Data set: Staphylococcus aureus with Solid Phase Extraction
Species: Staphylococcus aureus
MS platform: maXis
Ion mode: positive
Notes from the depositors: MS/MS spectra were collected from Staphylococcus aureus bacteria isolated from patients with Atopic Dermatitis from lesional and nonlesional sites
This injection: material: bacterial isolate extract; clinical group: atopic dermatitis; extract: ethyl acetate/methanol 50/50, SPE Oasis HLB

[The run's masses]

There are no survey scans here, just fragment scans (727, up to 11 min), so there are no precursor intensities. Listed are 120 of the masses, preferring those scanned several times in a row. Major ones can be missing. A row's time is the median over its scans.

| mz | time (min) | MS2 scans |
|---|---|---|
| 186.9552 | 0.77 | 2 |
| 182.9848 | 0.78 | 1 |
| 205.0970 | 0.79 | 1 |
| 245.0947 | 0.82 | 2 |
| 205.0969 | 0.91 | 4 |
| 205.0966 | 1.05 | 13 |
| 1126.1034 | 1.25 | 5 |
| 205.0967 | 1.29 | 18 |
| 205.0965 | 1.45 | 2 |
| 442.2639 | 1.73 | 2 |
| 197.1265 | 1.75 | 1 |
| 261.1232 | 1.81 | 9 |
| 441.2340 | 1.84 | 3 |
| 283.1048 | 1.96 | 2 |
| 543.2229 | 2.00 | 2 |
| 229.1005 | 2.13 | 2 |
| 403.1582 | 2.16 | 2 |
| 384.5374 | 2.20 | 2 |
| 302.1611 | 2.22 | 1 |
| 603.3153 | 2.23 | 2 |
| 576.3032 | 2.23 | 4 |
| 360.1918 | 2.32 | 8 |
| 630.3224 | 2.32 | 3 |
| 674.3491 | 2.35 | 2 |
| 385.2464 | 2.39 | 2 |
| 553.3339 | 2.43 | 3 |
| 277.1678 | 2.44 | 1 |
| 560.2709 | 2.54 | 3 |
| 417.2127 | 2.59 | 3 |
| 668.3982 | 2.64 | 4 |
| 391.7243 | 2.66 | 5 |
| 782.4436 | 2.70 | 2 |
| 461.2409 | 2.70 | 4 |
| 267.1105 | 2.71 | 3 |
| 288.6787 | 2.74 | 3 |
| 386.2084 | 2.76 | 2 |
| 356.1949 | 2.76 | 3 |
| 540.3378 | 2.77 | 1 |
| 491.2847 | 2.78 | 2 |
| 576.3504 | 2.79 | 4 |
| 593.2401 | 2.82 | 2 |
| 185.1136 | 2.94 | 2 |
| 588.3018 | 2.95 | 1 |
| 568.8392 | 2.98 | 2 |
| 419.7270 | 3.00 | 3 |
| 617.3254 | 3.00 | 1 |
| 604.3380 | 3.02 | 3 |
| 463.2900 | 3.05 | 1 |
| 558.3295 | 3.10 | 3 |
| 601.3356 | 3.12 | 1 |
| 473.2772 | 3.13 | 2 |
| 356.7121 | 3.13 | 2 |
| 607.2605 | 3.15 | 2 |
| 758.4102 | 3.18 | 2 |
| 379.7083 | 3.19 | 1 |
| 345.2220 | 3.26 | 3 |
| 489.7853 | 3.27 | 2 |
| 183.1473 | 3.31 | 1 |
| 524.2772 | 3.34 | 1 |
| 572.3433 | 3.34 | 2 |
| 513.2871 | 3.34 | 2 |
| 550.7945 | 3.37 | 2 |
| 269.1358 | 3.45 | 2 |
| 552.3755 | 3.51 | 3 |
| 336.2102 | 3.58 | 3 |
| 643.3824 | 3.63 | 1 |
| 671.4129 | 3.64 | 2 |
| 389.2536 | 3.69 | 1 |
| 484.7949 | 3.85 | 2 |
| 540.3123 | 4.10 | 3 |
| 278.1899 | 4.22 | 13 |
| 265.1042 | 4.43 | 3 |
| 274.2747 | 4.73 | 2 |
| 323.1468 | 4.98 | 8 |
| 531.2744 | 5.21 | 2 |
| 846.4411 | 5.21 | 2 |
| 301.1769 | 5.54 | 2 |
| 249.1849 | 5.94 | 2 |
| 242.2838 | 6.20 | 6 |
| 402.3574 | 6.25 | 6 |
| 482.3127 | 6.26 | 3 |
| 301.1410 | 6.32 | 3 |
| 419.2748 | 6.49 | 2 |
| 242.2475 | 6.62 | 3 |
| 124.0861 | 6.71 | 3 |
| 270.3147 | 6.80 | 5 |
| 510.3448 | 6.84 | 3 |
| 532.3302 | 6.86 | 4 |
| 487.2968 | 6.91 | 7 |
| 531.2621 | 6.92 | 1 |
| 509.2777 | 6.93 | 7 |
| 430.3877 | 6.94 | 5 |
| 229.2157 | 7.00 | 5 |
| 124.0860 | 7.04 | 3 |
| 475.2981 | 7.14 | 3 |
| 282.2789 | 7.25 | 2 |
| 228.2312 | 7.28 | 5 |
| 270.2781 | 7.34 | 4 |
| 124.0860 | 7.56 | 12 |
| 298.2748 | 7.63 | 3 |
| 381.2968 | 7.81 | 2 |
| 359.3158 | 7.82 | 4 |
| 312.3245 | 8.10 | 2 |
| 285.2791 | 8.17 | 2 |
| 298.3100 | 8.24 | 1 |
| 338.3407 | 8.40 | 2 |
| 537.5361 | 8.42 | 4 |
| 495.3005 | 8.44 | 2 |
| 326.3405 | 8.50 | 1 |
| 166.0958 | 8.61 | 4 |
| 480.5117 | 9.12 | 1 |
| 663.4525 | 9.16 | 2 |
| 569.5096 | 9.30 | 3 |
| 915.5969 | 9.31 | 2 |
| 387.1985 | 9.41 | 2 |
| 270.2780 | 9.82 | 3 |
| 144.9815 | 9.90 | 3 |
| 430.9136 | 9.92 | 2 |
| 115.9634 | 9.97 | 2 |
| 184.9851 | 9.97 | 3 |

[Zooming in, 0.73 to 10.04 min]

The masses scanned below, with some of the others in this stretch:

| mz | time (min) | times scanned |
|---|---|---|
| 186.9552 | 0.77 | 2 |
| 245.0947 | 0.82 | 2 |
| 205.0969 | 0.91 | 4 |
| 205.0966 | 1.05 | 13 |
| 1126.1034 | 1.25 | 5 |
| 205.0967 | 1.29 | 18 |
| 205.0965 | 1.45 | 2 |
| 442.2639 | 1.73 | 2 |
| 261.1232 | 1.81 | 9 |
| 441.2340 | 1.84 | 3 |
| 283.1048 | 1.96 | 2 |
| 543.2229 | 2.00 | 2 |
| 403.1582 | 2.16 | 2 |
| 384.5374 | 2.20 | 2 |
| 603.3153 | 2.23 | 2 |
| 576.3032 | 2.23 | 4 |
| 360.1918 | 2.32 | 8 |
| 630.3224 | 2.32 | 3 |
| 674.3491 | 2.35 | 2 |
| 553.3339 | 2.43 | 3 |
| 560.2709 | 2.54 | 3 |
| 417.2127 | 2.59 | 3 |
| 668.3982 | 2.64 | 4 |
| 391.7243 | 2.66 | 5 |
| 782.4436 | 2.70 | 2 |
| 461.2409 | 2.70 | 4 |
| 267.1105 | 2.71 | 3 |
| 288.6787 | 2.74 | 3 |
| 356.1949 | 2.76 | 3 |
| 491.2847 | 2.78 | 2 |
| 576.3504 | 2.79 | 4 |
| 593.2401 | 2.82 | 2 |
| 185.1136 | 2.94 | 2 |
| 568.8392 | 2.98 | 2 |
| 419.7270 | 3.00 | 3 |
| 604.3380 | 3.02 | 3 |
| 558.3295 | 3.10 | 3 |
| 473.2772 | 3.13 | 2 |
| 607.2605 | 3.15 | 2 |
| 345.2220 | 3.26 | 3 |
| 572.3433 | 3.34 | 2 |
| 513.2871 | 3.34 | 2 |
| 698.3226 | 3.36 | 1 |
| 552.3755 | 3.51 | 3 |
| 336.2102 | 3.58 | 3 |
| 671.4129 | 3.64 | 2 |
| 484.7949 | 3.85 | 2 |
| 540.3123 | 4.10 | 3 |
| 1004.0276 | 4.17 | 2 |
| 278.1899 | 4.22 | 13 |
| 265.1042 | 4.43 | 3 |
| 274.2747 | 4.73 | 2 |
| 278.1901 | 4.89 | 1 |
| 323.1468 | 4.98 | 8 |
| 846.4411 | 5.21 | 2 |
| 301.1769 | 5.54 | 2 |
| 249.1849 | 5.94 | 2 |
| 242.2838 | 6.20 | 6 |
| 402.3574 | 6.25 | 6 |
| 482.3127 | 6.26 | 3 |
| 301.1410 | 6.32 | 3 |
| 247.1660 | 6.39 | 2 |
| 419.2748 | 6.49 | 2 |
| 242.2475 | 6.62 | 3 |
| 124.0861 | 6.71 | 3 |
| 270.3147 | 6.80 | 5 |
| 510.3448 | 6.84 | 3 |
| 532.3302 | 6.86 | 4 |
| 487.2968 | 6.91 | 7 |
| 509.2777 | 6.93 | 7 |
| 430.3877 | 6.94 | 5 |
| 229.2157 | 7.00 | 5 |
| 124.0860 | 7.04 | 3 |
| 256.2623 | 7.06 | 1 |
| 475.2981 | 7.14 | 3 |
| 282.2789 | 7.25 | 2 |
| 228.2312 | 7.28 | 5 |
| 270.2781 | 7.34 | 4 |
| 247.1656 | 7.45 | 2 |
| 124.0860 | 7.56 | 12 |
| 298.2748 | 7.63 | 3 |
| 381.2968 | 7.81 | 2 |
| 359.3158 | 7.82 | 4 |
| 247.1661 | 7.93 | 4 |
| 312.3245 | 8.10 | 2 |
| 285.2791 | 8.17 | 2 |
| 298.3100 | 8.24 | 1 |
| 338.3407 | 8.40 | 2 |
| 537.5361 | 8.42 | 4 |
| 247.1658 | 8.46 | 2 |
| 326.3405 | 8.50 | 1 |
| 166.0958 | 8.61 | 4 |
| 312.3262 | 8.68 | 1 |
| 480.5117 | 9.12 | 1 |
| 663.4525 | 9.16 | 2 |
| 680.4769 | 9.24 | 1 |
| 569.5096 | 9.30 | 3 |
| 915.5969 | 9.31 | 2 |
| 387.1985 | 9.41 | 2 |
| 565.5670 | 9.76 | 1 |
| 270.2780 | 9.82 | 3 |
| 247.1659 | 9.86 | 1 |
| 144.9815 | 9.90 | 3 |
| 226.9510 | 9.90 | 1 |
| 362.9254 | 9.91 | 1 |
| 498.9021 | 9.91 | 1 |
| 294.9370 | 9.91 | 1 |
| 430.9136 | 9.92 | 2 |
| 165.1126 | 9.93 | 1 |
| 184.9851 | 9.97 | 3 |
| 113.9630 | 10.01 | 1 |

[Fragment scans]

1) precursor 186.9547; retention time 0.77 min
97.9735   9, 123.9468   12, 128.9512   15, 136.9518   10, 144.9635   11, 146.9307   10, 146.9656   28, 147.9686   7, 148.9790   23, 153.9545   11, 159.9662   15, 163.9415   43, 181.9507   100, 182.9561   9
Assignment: Reads as inorganic or metal-containing ion. A better scan would help confirm this. (p = 0.77)

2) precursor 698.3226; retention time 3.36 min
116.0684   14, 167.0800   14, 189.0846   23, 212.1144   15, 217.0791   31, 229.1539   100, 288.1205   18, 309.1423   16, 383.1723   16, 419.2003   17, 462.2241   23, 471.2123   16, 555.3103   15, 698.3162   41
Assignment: Small ions: 116.0684 C5H10NO2+. No confident formula. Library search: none.

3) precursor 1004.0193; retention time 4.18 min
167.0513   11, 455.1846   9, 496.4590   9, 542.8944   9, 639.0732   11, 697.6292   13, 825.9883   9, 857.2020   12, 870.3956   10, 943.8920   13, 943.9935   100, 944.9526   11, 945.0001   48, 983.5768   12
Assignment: Mass differences fit C3H9N to 944.9526, C2H4O2 to 943.9935. No confident formula. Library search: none.

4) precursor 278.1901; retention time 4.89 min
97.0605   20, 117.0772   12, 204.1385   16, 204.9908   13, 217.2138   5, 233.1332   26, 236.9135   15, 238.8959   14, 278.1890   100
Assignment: Composition C20H24N+; not identified further. A better scan would help confirm this.

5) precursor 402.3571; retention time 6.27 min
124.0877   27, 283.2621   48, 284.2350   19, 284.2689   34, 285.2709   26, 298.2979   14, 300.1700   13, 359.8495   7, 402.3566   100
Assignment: Tentatively 2-hexadecanoyloxyethyl-bis(2-hydroxyethyl)-methylazanium, CCCCCCCCCCCCCCCC(=O)OCC[N+](C)(CCO)CCO or a related isomer (C23H48NO4, [M]+). A better scan would help confirm this. (p = 0.64).
Peaks:
  402.3566: C23H48NO4+ (precursor)
  283.2621: C18H35O2+

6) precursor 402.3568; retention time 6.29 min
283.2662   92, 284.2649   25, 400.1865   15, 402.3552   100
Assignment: Composition C23H48NO4+; not identified further. A better scan would help confirm this. Much of the strong signal is not assigned to this ion.

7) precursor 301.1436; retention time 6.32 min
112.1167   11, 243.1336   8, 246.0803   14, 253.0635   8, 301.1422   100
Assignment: Tentative composition C16H22NaO4+. A better scan would help confirm this.

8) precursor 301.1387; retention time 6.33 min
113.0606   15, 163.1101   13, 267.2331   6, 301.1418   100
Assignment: Tentative composition C16H22NaO4+. A better scan would help confirm this. (p = 0.73).
Candidates for C16H22O4 [M+Na]+, with the chance of each:
  33% Dibutyl phthalate, CCCCOC(=O)c1ccccc1C(=O)OCCCC
  67% other
Peaks:
  301.1418: C16H22NaO4+ (precursor)
  113.0606: C6H9O2+

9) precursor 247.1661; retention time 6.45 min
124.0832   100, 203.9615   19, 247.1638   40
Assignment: Tentative composition C12H19N6+. A better scan would help confirm this. Much of the strong signal is not assigned to this ion.

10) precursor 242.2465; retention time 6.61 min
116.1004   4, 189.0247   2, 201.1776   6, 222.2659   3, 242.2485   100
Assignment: Composition C15H32NO+; not identified further. A better scan would help confirm this.

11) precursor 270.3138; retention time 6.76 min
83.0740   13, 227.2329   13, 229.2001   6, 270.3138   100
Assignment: Tentative composition C18H40N+.

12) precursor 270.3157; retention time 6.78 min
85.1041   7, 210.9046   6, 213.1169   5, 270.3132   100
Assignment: Tentative composition C18H40N+.

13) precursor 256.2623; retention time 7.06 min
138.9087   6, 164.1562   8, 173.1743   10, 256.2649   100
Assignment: Tentative composition C16H34NO+. A better scan would help confirm this.

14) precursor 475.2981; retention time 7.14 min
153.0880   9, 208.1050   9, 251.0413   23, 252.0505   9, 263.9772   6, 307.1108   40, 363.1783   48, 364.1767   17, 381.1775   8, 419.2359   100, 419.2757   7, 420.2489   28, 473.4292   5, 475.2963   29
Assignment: Tentatively bis(2,4-ditert-butylphenyl) hydrogen phosphate, CC(C)(C)c1ccc(OP(=O)(O)Oc2ccc(C(C)(C)C)cc2C(C)(C)C)c(C(C)(C)C)c1 (C28H43O4P, [M+H]+). A better scan would help confirm this. (p = 0.53).
Candidates for C28H43O4P [M+H]+, with the chance of each:
  53% bis(2,4-ditert-butylphenyl) hydrogen phosphate, CC(C)(C)c1ccc(OP(=O)(O)Oc2ccc(C(C)(C)C)cc2C(C)(C)C)c(C(C)(C)C)c1
  3% bis(3,5-ditert-butylphenyl) hydrogen phosphate, CC(C)(C)c1cc(OP(=O)(O)Oc2cc(C(C)(C)C)cc(C(C)(C)C)c2)cc(C(C)(C)C)c1
  44% other
Peaks:
  475.2963: C28H44O4P+ (precursor)
  419.2359: C24H36O4P+ (loss of C4H8)
  307.1108: C16H20O4P+

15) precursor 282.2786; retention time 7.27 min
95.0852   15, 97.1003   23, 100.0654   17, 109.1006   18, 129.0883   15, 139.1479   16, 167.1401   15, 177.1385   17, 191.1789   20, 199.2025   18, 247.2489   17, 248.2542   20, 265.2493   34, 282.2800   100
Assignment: Tentative composition C18H36NO+.

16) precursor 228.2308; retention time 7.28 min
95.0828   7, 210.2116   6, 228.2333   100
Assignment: Tentative composition C14H30NO+. A better scan would help confirm this.

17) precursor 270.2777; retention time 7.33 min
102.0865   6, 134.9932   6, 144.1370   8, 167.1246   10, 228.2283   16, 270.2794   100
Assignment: Ion C17H36NO+, likely [M+H]+ of C17H35NO; structure open.

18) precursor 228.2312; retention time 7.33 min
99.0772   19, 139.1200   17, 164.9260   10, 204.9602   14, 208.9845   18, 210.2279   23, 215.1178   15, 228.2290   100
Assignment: Tentative composition C14H30NO+. A better scan would help confirm this. Much of the strong signal is not assigned to this ion.

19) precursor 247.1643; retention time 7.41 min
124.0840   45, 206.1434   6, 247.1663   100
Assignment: Composition C12H19N6+; not identified further. A better scan would help confirm this.

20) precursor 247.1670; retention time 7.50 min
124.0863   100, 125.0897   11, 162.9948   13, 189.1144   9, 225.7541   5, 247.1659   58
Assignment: Tentative composition C16H23O2+. (p = 0.70)

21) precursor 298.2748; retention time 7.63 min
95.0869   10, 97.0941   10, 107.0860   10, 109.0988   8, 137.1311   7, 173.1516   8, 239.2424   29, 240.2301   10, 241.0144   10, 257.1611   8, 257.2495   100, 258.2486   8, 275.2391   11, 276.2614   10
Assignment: Composition C18H36NO2+; not identified further. A better scan would help confirm this. (p = 0.91).
Peaks:
  257.2495: C16H33O2+ (loss of C2H3N)
  240.2301: C15H30NO+ (loss of C3H6O)
  173.1516: C10H21O2+
  137.1311: C10H17+
  107.0860: C8H11+
  95.0869: C7H11+

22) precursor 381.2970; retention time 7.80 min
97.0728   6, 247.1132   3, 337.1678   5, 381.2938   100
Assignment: Composition C21H42NaO4+; not identified further. This ion alone may not settle the call.

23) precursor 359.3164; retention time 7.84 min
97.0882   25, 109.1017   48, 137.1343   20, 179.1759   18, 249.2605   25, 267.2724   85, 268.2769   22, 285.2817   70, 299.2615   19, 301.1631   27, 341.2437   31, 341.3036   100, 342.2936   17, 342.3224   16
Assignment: Ion C21H43O4+, likely [M+H]+ of C21H42O4; structure open. Much of the strong signal is not assigned to this ion.

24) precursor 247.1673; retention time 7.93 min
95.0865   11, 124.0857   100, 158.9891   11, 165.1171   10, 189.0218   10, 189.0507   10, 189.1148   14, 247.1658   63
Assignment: Tentative composition C12H19N6+. A better scan would help confirm this. (p = 0.88).
Peaks:
  247.1658: C12H19N6+ (precursor)
  189.1148: C10H13N4+ (loss of C2H6N2)
  124.0857: C6H10N3+
  95.0865: C7H11+

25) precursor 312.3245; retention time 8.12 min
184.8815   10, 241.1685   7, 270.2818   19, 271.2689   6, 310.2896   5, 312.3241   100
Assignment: Tentative composition C20H42NO+. A better scan would help confirm this.

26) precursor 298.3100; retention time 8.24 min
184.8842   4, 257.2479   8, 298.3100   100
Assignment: Tentative composition C19H40NO+. A better scan would help confirm this.

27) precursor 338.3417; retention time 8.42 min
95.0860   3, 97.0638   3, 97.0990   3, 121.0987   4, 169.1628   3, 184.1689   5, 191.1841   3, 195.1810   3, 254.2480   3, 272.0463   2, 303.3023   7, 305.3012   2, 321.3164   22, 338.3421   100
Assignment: Probably FA 22:1 amide, C22H43NO, as [M+H]+. (p = 0.89).
Peaks:
  338.3421: C22H44NO+ (precursor)
  321.3164: C22H41O+ (loss of NH3)
  303.3023: C22H39+ (loss of H2O + NH3)
  254.2480: C16H32NO+ (loss of C6H12)
  184.1689: C11H22NO+
  97.0990: C7H13+
  97.0638: C6H9O+
  95.0860: C7H11+

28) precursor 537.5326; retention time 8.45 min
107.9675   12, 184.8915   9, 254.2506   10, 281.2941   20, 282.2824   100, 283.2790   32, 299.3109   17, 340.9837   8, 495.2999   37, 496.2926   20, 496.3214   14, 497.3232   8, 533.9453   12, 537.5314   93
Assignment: Tentative composition C34H69N2O2+. A better scan would help confirm this. Much of the strong signal is not assigned to this ion.

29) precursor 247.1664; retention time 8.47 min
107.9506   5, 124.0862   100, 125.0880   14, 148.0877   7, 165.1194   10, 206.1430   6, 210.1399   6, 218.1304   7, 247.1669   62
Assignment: Composition C12H19N6+; not identified further. A better scan would help confirm this. (p = 0.97).
Peaks:
  247.1669: C12H19N6+ (precursor)
  148.0877: C8H10N3+ (loss of C4H9N3)
  124.0862: C6H10N3+

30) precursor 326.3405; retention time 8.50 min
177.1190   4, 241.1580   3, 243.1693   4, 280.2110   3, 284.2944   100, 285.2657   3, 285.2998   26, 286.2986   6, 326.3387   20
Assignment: Tentative composition C21H44NO+. (p = 0.79).
Candidates for C21H43NO [M+H]+, with the chance of each:
  8% N-propan-2-yloctadecanamide, CCCCCCCCCCCCCCCCCC(=O)NC(C)C
  4% 16-methyl-N-propan-2-ylheptadecanamide, CC(C)CCCCCCCCCCCCCCC(=O)NC(C)C
  88% other
Peaks:
  326.3387: C21H44NO+ (precursor)
  284.2944: C18H38NO+ (loss of C3H6)

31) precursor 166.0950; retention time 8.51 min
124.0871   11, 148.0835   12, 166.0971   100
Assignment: Tentative composition C8H12N3O+. A better scan would help confirm this.

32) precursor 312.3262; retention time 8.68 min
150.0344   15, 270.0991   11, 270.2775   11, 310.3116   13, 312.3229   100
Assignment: Tentative composition C20H42NO+.

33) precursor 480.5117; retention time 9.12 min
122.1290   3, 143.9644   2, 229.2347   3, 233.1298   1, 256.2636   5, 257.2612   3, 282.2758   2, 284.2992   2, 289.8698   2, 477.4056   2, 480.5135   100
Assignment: Tentative composition C32H66NO+.

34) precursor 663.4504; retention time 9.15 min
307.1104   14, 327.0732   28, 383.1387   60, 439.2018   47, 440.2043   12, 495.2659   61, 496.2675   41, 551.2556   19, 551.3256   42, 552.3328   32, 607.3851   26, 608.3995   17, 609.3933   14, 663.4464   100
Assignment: Formula C42H63O4P, ion [M+H]+. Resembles Tris(2,4-di-tert-butylphenyl)phosphate (CC(C)(C)c1ccc(OP(=O)(Oc2ccc(C(C)(C)C)cc2C(C)(C)C)Oc2ccc(C(C)(C)C)cc2C(C)(C)C)c(C(C)(C)C)c1) but not peak for peak; possibly an isomer. Class: Organic acids and derivatives / Organic phosphoric acids and derivatives.
Peaks:
  663.4464: C42H64O4P+ (precursor)
  551.3256: C34H48O4P+
  495.2659: C30H40O4P+
  439.2018: C26H32O4P+
  383.1387: C22H24O4P+
  327.0732: C18H16O4P+

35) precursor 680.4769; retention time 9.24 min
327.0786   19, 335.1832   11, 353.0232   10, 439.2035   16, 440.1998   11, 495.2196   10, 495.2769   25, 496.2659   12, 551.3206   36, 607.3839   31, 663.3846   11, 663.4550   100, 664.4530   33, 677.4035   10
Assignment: Comes out with scan 34, and the two masses fit one molecule, C42H63O4P, as [M+H]+ there and [M+NH4]+ here. That would make the ion C42H67NO4P+.
Peaks:
  664.4530: C41H63NO4P+ (loss of CH4)
  663.4550: C42H64O4P+ (loss of NH3)
  607.3839: C38H56O4P+ (loss of C4H11N)
  551.3206: C34H48O4P+
  440.1998: C25H31NO4P+
  439.2035: C26H32O4P+

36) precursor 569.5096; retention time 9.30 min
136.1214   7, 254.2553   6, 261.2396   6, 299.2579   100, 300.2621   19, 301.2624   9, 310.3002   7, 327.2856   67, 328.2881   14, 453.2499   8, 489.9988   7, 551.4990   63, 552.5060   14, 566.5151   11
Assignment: Ion C35H69O5+, likely [M+H]+ of C35H68O5; structure open. A better scan would help confirm this. (p = 0.71).
Peaks:
  551.4990: C35H67O4+ (loss of H2O)
  327.2856: C20H39O3+
  299.2579: C18H35O3+
  261.2396: C15H33O3+

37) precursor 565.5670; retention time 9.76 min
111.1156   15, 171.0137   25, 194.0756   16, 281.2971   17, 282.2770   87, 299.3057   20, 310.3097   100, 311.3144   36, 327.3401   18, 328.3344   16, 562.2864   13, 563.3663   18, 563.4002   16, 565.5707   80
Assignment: Tentatively N-[2-(hexadecanoylamino)ethyl]octadecanamide, CCCCCCCCCCCCCCCCCC(=O)NCCNC(=O)CCCCCCCCCCCCCCC or a related isomer (C36H72N2O2, [M+H]+). A better scan would help confirm this. (p = 0.68).
Peaks:
  565.5707: C36H73N2O2+ (precursor)
  310.3097: C20H40NO+
  299.3057: C18H39N2O+
  282.2770: C18H36NO+
  281.2971: C18H37N2+
  111.1156: C8H15+

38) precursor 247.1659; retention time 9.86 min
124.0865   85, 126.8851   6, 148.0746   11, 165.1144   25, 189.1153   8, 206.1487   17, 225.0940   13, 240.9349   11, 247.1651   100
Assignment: Composition C12H19N6+; not identified further. A better scan would help confirm this. (p = 0.93).
Peaks:
  247.1651: C12H19N6+ (precursor)
  165.1144: C8H13N4+ (loss of C4H6N2)
  124.0865: C6H10N3+

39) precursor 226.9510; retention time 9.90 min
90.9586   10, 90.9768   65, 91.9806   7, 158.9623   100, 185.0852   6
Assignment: Reads as salt cluster ion. (p = 0.80)

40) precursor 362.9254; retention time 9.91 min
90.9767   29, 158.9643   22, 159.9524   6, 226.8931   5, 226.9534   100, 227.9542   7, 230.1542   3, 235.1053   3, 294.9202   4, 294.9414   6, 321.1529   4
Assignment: Reads as salt cluster ion. (p = 0.80)

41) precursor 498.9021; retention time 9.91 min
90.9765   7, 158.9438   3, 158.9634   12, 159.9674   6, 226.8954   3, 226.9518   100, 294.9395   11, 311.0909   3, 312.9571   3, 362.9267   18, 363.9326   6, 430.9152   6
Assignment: Reads as salt cluster ion. (p = 0.80)

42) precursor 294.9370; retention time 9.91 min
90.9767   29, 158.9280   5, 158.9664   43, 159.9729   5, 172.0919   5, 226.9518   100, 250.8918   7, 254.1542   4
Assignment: Reads as salt cluster ion. (p = 0.97)

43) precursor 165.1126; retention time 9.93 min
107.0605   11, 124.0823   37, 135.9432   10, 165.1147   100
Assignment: Composition C8H13N4+; not identified further. A better scan would help confirm this.

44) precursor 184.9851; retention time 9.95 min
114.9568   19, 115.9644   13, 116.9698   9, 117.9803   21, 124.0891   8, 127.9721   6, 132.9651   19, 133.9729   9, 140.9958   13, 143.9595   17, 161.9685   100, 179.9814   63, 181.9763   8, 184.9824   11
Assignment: Reads as inorganic or metal-containing ion. (p = 0.80)

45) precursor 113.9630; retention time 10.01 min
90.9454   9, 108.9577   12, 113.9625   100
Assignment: Likely iron adduct ion: FeC2H4NO+. (p = 0.96)

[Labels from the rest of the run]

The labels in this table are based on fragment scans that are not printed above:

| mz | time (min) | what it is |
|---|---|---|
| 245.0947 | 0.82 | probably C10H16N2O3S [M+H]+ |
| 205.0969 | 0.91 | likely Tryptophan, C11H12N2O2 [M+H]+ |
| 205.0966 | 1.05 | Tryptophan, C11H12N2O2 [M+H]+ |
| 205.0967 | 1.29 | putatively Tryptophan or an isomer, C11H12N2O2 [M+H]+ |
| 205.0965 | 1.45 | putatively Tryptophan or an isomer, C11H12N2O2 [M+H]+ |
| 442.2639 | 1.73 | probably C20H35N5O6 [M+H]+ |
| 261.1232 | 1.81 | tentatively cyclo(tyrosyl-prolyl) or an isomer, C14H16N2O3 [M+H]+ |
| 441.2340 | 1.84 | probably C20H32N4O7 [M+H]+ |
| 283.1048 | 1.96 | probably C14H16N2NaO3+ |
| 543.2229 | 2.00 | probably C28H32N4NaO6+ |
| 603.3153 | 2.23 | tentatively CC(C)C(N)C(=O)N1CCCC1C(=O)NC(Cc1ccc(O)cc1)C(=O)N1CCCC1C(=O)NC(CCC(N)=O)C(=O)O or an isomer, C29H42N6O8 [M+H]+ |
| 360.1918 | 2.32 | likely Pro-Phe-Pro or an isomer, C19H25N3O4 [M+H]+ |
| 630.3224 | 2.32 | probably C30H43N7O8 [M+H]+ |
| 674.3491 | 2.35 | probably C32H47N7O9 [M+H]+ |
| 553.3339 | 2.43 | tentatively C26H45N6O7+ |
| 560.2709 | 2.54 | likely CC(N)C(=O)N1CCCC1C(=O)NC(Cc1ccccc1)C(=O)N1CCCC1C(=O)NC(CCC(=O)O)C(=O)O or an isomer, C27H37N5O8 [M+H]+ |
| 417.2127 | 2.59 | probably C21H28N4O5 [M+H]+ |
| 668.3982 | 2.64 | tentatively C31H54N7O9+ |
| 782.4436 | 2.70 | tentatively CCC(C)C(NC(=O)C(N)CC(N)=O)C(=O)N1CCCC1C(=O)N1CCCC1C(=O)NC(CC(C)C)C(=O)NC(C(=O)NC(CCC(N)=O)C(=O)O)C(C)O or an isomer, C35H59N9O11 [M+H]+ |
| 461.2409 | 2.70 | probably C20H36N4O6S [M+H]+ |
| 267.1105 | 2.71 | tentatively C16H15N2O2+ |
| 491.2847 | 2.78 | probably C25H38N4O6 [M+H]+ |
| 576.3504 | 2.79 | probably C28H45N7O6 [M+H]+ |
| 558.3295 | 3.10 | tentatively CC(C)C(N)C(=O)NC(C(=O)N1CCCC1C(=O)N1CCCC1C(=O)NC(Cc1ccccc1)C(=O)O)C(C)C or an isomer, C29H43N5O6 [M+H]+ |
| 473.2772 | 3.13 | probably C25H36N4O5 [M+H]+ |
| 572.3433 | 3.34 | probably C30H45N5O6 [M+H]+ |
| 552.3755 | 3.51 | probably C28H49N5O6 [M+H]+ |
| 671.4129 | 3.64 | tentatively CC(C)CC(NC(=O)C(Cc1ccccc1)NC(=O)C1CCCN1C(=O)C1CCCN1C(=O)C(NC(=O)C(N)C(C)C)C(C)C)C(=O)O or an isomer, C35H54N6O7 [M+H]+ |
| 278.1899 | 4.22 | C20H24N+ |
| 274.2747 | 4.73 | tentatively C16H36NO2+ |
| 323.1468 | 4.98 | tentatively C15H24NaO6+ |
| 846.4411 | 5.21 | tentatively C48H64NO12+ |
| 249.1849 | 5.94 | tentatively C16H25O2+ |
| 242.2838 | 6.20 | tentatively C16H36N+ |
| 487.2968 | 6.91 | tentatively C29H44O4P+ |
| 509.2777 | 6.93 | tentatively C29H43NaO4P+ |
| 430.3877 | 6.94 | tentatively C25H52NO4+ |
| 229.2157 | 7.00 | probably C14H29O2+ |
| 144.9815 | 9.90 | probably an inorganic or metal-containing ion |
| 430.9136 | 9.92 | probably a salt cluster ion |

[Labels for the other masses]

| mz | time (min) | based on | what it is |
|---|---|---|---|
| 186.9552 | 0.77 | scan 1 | probably an inorganic or metal-containing ion |
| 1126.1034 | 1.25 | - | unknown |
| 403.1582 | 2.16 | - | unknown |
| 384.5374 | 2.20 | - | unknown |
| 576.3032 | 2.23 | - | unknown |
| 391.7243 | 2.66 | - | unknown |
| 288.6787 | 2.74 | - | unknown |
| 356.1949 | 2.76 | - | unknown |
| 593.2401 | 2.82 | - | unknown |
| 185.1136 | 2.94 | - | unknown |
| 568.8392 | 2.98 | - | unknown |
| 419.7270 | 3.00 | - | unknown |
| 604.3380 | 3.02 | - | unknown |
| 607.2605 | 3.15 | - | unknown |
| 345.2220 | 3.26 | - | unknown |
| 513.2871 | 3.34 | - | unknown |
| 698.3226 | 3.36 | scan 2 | unknown |
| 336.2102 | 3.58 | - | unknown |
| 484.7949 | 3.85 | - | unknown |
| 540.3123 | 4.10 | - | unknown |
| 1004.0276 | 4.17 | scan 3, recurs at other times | unknown (perhaps background, or a peak's tail) |
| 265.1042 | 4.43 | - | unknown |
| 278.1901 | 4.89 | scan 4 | probably C20H24N+ |
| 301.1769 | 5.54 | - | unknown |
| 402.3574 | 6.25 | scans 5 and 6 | tentatively 2-hexadecanoyloxyethyl-bis(2-hydroxyethyl)-methylazanium or an isomer, C23H48NO4 [M]+, usually a lab contaminant |
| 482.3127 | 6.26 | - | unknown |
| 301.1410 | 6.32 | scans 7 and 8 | tentatively C16H22NaO4+ |
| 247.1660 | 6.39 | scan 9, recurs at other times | tentatively C12H19N6+ (the spectrum may be mixed) (perhaps background, or a peak's tail) |
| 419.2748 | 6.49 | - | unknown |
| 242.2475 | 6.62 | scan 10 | probably C15H32NO+ |
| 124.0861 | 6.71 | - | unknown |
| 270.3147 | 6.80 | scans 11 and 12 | tentatively C18H40N+ |
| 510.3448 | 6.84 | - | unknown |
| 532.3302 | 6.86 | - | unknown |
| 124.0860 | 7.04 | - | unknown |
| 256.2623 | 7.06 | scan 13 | tentatively C16H34NO+ |
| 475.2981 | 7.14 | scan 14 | tentatively bis(2,4-ditert-butylphenyl) hydrogen phosphate, C28H43O4P [M+H]+, usually a lab contaminant |
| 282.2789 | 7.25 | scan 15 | tentatively C18H36NO+ |
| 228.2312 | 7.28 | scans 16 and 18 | tentatively C14H30NO+ |
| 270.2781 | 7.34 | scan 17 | probably C17H35NO [M+H]+ |
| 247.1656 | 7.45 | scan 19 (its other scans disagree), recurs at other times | probably C12H19N6+ (perhaps background, or a peak's tail) |
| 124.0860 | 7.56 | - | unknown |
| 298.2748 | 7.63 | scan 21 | probably C18H36NO2+ |
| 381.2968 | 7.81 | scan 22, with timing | probably [M+Na]+ of the molecule that gives 359.3158 (C21H42O4) |
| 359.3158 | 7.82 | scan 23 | probably C21H42O4 [M+H]+ (the spectrum may be mixed) |
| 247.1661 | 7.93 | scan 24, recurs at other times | tentatively C12H19N6+ (perhaps background, or a peak's tail) |
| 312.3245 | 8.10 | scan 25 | tentatively C20H42NO+ |
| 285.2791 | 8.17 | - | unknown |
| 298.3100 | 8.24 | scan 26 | tentatively C19H40NO+ |
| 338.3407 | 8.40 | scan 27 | likely FA 22:1 amide, C22H43NO [M+H]+, usually a lab contaminant |
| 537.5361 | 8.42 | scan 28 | tentatively C34H69N2O2+ (the spectrum may be mixed) |
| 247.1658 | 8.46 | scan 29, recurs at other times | probably C12H19N6+ (perhaps background, or a peak's tail) |
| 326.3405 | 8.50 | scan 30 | tentatively C21H44NO+ |
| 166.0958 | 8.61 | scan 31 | tentatively C8H12N3O+ |
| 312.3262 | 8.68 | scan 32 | tentatively C20H42NO+ |
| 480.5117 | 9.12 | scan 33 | tentatively C32H66NO+ |
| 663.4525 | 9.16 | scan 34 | tentatively Tris(2,4-di-tert-butylphenyl)phosphate or an isomer, C42H63O4P [M+H]+, usually a lab contaminant |
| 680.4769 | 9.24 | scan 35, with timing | probably [M+NH4]+ of the molecule that gives 663.4525 (tentatively Tris(2,4-di-tert-butylphenyl)phosphate or an isomer), usually a lab contaminant |
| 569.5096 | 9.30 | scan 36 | probably C35H68O5 [M+H]+ |
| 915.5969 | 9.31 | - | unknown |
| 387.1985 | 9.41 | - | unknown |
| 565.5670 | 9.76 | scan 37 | tentatively N-[2-(hexadecanoylamino)ethyl]octadecanamide or an isomer, C36H72N2O2 [M+H]+, usually a lab contaminant |
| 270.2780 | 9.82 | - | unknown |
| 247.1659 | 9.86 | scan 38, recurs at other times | probably C12H19N6+ (perhaps background, or a peak's tail) |
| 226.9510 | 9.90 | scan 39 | probably a salt cluster ion |
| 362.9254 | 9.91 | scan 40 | probably a salt cluster ion |
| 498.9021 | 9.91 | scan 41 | probably a salt cluster ion |
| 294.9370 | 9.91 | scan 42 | probably a salt cluster ion |
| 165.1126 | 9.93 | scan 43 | probably C8H13N4+ |
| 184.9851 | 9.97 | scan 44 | probably an inorganic or metal-containing ion |
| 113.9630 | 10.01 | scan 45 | probably an iron adduct ion |

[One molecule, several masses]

- At 7.82 min, 2 masses probably come from one molecule, C21H42O4: 359.3158 [M+H]+ and 381.2968 [M+Na]+.
- At 9.16 min, 2 masses probably come from one molecule, tentatively Tris(2,4-di-tert-butylphenyl)phosphate or an isomer (C42H63O4P), usually a lab contaminant: 663.4525 [M+H]+ and 680.4769 [M+NH4]+.